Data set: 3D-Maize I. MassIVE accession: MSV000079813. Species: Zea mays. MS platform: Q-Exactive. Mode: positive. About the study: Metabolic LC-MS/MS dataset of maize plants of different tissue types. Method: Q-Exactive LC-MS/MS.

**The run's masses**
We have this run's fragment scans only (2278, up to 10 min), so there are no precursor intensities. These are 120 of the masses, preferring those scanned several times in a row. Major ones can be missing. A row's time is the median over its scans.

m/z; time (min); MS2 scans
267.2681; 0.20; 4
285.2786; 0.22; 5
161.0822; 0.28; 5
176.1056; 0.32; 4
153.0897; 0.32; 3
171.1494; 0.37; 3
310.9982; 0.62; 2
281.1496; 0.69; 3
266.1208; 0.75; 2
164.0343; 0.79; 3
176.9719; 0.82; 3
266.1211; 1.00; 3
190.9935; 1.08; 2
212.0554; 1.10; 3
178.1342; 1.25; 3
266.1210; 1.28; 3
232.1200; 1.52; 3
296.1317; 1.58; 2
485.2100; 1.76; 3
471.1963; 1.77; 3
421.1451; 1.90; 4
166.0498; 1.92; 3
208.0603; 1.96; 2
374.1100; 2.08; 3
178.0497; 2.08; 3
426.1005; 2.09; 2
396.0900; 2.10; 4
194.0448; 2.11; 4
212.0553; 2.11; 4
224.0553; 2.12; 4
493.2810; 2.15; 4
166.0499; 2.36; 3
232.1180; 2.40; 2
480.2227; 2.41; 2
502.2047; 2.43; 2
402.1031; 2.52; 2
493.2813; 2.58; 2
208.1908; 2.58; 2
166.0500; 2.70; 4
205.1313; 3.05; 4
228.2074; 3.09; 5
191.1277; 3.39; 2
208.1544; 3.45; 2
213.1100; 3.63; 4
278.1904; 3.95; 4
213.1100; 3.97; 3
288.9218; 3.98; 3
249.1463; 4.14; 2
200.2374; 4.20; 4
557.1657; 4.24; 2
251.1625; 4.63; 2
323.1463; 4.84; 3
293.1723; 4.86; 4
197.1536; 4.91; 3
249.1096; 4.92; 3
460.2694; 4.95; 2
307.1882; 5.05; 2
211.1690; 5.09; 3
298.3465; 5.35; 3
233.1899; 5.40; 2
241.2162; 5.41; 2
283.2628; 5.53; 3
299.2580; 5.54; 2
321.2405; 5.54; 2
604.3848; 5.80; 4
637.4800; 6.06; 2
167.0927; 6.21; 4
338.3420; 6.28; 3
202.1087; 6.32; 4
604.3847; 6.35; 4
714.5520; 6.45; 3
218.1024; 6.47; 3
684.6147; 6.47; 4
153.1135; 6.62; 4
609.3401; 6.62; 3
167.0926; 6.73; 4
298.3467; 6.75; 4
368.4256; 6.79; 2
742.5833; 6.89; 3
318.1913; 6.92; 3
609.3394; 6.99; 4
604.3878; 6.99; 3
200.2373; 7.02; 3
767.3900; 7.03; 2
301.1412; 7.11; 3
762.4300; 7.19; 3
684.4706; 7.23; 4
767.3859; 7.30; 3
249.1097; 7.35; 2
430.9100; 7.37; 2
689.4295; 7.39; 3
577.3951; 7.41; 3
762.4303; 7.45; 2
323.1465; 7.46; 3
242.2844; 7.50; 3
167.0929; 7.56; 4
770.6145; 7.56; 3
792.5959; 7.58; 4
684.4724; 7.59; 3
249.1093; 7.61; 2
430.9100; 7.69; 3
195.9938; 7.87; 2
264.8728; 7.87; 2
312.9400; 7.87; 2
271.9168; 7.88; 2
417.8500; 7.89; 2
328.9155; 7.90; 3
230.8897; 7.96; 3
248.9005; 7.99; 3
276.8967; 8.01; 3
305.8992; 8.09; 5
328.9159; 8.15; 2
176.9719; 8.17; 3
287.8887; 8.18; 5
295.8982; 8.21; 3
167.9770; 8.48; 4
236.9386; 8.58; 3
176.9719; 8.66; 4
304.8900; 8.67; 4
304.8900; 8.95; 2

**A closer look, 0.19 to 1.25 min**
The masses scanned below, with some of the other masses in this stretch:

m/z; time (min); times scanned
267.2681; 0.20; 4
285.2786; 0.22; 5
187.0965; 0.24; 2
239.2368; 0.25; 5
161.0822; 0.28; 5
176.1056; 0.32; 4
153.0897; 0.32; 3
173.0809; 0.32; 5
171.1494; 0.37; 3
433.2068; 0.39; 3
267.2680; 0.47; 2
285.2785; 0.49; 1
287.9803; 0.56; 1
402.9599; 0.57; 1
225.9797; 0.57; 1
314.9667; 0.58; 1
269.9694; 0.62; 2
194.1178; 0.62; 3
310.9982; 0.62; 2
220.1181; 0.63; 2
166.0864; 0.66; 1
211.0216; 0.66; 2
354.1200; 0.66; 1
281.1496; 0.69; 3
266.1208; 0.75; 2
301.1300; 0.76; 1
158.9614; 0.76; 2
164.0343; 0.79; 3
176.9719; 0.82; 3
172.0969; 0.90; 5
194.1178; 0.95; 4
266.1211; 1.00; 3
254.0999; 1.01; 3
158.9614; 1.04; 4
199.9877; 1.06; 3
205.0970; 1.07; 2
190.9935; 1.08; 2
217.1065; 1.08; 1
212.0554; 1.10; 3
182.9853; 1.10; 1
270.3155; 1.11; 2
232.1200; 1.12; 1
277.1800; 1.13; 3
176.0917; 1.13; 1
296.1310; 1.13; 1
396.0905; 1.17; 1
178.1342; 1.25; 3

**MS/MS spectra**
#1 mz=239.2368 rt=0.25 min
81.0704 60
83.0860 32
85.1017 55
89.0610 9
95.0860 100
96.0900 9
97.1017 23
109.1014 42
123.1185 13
Ion formula C16H31O+; adduct and structure open.
Peak formulas, by exact mass: 81.0704 C6H9+; 83.0860 C6H11+; 85.1017 C6H13+; 95.0860 C7H11+; 97.1017 C7H13+; 109.1014 C8H13+

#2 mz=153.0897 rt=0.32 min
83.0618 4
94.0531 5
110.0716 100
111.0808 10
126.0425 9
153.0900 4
Reads as inorganic or metal-containing ion. This scan alone may not settle the call.

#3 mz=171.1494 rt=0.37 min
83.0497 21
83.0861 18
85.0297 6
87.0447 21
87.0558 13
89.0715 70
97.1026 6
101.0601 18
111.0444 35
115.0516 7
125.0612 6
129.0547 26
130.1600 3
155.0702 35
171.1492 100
Tentative composition C9H19N2O+.

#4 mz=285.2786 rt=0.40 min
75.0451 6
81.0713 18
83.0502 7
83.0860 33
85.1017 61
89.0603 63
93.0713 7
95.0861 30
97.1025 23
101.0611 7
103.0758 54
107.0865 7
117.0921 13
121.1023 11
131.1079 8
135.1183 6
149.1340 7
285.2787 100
[M+H]+ of C18H36O2; a weak lead is stearic acid, CCCCCCCCCCCCCCCCCC(=O)O or something close to it.
Peak formulas, by exact mass: 75.0451 C3H7O2+; 83.0502 C5H7O+; 83.0860 C6H11+; 85.1017 C6H13+; 95.0861 C7H11+; 97.1025 C7H13+; 103.0758 C5H11O2+; 107.0865 C8H11+; 117.0921 C6H13O2+; 121.1023 C9H13+; 131.1079 C7H15O2+; 135.1183 C10H15+; 285.2787 precursor

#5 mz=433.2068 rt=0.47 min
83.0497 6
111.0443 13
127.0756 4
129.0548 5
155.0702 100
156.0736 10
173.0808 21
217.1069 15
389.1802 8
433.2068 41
Tentatively 1,4,7,14,17,20-hexaoxacyclohexacosane-8,13,21,26-tetrone, O=C1CCCCC(=O)OCCOCCOC(=O)CCCCC(=O)OCCOCCO1 (C20H32O10, [M+H]+).
Peak formulas, by exact mass: 83.0497 C5H7O+; 111.0443 C6H7O2+; 127.0756 C7H11O2+; 129.0548 C6H9O3+; 155.0702 C8H11O3+; 173.0808 C8H13O4+; 217.1069 C10H17O5+; 433.2068 precursor
Chance of each structure for C20H32O10 [M+H]+: 0.67 1,4,7,14,17,20-hexaoxacyclohexacosane-8,13,21,26-tetrone, O=C1CCCCC(=O)OCCOCCOC(=O)CCCCC(=O)OCCOCCO1; 0.33 something else

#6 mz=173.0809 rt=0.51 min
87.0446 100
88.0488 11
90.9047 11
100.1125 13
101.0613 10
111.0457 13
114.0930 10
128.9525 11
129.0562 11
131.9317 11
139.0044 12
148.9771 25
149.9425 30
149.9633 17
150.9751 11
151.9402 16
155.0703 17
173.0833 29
Ion formula C8H13O4+; adduct and structure open. May be an in-source fragment. Some main peaks are unassigned, so the spectrum may be mixed.

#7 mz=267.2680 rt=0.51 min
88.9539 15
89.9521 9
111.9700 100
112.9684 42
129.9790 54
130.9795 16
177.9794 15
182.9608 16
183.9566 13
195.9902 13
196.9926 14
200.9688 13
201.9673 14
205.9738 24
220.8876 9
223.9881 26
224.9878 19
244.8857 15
Ion formula C18H35O+; adduct and structure open. This scan alone may not settle the call. Some main peaks are unassigned, so the spectrum may be mixed.

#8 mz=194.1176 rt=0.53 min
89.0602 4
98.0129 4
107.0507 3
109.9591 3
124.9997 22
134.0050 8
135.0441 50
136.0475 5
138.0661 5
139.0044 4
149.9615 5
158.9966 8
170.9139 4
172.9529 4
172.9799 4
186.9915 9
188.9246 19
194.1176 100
Ion formula C11H16NO2+; adduct and structure open.

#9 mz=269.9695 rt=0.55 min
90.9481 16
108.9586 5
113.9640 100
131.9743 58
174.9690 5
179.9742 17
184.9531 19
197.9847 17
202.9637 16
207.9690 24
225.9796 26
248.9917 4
Reads as inorganic or metal-containing ion.

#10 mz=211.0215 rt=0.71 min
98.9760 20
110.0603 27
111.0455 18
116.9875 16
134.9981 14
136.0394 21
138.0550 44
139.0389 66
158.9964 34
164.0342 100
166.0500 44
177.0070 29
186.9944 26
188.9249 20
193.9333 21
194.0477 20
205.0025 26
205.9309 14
Ion formula C7H8NaO6+; adduct and structure open. Another ion of the same compound would help confirm this. Some main peaks are unassigned, so the spectrum may be mixed.

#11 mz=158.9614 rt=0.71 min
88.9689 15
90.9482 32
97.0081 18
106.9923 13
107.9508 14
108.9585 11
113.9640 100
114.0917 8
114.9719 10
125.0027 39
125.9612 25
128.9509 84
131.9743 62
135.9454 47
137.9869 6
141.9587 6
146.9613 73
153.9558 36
Reads as salt cluster ion.

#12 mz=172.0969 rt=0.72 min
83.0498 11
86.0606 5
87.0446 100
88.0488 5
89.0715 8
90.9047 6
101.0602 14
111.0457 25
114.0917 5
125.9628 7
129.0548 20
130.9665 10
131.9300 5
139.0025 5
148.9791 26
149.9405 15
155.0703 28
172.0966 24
Tentative composition C8H14NO3+. May be an in-source fragment.
Peak formulas, by exact mass: 83.0498 C5H7O+; 86.0606 C4H8NO+; 87.0446 C4H7O2+; 101.0602 C5H9O2+; 114.0917 C6H12NO+; 129.0548 C6H9O3+; 155.0703 C8H11O3+; 172.0966 precursor

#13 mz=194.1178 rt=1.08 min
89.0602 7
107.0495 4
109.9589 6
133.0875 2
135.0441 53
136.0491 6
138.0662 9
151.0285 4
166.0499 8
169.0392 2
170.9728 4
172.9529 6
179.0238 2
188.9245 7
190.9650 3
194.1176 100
Ion formula C11H16NO2+; adduct and structure open. This scan alone may not settle the call.
Peak formulas, by exact mass: 107.0495 C7H7O+; 135.0441 C8H7O2+; 194.1176 precursor

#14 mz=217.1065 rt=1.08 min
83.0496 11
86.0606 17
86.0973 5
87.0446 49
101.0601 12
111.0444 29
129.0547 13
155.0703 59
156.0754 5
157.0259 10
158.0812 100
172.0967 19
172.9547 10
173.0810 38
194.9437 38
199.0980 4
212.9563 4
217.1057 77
Low-mass fragments fit 111.0444 C6H7O2+, 101.0601 C5H9O2+, 87.0446 C4H7O2+, 86.0606 C4H8NO+, 83.0496 C5H7O+.

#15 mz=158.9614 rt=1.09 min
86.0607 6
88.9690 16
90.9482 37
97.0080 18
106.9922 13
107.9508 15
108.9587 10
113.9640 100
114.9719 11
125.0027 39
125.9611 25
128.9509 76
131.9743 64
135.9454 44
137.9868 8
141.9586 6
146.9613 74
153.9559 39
Reads as salt cluster ion.

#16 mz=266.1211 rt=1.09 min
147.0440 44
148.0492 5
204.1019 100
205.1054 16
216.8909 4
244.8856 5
Likely formula C14H20NO2S ([M]+, ion C14H20NO2S+).
Peak formulas, by exact mass: 147.0440 C9H7O2+; 204.1019 C12H14NO2+
Chance of each structure for C14H20NO2S [M]+: 0.24 C[S+](C)CCCNC(=O)C=Cc1ccc(O)cc1 (in silico); 0.76 something else

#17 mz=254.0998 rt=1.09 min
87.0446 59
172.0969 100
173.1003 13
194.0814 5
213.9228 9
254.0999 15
Likely formula C10H17NO5 ([M+Na]+, ion C10H17NNaO5+). This scan alone may not settle the call.
Peak formulas, by exact mass: 87.0446 C4H7O2+; 172.0969 C8H14NO3+; 194.0814 C10H12NO3+; 254.0999 precursor
Chance of each structure for C10H17NO5 [M+Na]+: 0.29 2-[acetyl(2-acetyloxyethyl)amino]ethyl acetate, CC(=O)OCCN(CCOC(C)=O)C(C)=O; 0.71 something else

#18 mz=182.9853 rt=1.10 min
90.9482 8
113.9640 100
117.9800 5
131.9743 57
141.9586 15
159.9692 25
Reads as inorganic or metal-containing ion.

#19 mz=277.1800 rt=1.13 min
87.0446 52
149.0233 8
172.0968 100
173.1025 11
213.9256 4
Tentative composition C17H25O3+. The call may need more than this one scan. Some main peaks are unassigned, so the spectrum may be mixed.

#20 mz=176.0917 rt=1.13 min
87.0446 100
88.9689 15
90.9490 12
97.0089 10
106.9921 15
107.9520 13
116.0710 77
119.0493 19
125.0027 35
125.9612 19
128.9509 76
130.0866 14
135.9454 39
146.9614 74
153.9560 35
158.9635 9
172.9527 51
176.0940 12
Likely formula C7H13NO4 ([M+H]+, ion C7H14NO4+). Some main peaks are unassigned, so the spectrum may be mixed.

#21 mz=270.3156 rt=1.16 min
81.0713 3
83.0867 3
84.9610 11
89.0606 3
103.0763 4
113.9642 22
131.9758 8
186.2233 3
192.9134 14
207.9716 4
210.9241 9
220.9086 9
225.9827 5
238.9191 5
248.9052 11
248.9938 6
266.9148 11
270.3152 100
Tentative composition C18H40N+. This scan alone may not settle the call.

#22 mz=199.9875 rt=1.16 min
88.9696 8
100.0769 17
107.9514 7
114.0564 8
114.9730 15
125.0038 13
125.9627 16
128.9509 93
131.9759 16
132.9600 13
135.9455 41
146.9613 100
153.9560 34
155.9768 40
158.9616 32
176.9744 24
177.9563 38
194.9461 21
Reads as inorganic or metal-containing ion.

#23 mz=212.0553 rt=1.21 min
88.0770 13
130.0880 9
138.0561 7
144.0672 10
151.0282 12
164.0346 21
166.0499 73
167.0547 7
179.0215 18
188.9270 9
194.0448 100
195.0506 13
Tentatively DIMBOA, COc1ccc2c(c1)OC(O)C(=O)N2O (C9H9NO5, [M+H]+). This scan alone may not settle the call.
Peak formulas, by exact mass: 138.0561 C7H8NO2+; 164.0346 C8H6NO3+; 166.0499 C8H8NO3+; 179.0215 C8H5NO4+•; 194.0448 C9H8NO4+
Chance of each structure for C9H9NO5 [M+H]+: 0.52 DIMBOA, COc1ccc2c(c1)OC(O)C(=O)N2O; 0.04 N-hydroxy-N-(2-hydroxy-4-methoxyphenyl)-2-oxoacetamide, COc1ccc(N(O)C(=O)C=O)c(O)c1; 0.44 something else

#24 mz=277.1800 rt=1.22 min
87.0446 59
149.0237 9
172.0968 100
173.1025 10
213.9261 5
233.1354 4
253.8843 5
Tentative composition C17H25O3+. May be an in-source fragment. Some main peaks are unassigned, so the spectrum may be mixed.

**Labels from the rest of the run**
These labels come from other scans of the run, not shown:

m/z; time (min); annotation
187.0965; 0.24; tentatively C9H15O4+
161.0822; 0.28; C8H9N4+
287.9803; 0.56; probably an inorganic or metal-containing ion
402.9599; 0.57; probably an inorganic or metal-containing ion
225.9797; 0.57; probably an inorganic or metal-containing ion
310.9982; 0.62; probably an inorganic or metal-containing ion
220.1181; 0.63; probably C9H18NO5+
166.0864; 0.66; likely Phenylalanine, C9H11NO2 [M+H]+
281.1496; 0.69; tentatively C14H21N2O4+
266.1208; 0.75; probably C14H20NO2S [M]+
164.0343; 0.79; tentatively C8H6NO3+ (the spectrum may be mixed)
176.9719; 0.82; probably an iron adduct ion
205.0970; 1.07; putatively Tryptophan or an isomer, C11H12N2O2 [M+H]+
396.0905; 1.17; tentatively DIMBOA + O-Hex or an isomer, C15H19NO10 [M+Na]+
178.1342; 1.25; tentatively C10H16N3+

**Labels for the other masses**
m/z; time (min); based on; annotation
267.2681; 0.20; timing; probably [M+H-H2O]+ of the molecule that gives 285.2786 (tentatively stearic acid or an isomer)
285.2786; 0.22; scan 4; tentatively stearic acid or an isomer, C18H36O2 [M+H]+
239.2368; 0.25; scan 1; C16H31O+
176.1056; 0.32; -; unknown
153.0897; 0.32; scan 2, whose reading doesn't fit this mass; unknown
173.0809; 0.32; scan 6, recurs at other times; probably C8H13O4+ (the spectrum may be mixed) (perhaps background, or a peak's tail)
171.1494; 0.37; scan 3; tentatively C9H19N2O+
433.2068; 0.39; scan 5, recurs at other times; tentatively 1,4,7,14,17,20-hexaoxacyclohexacosane-8,13,21,26-tetrone, C20H32O10 [M+H]+, usually a lab contaminant (perhaps background, or a peak's tail)
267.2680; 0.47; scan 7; probably C18H35O+ (the spectrum may be mixed)
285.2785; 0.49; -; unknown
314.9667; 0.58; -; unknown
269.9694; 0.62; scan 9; probably an inorganic or metal-containing ion
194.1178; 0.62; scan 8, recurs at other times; probably C11H16NO2+ (perhaps background, or a peak's tail)
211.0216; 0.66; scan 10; probably C7H8NaO6+ (the spectrum may be mixed)
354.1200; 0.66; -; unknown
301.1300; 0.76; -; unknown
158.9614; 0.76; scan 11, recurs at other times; probably a salt cluster ion (perhaps background, or a peak's tail)
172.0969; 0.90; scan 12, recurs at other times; tentatively C8H14NO3+ (perhaps background, or a peak's tail)
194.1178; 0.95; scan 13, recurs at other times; probably C11H16NO2+ (perhaps background, or a peak's tail)
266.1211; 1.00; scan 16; probably C14H20NO2S [M]+
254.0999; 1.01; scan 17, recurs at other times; probably C10H17NO5 [M+Na]+ (perhaps background, or a peak's tail)
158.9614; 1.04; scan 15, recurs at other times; probably a salt cluster ion (perhaps background, or a peak's tail)
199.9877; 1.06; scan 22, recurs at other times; probably an inorganic or metal-containing ion (perhaps background, or a peak's tail)
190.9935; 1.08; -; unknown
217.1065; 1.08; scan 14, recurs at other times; unknown (perhaps background, or a peak's tail)
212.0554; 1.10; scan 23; tentatively DIMBOA, C9H9NO5 [M+H]+
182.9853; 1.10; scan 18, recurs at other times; probably an inorganic or metal-containing ion (perhaps background, or a peak's tail)
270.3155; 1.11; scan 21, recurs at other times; tentatively C18H40N+ (perhaps background, or a peak's tail)
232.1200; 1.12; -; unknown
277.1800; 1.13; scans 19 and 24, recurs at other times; tentatively C17H25O3+ (the spectrum may be mixed) (perhaps background, or a peak's tail)
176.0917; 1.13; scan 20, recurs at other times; probably C7H13NO4 [M+H]+ (the spectrum may be mixed) (perhaps background, or a peak's tail)
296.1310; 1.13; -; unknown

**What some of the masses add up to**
- At 0.22 min, 2 masses probably come from one molecule, tentatively stearic acid or an isomer (C18H36O2): 285.2786 [M+H]+ and 267.2681 [M+H-H2O]+.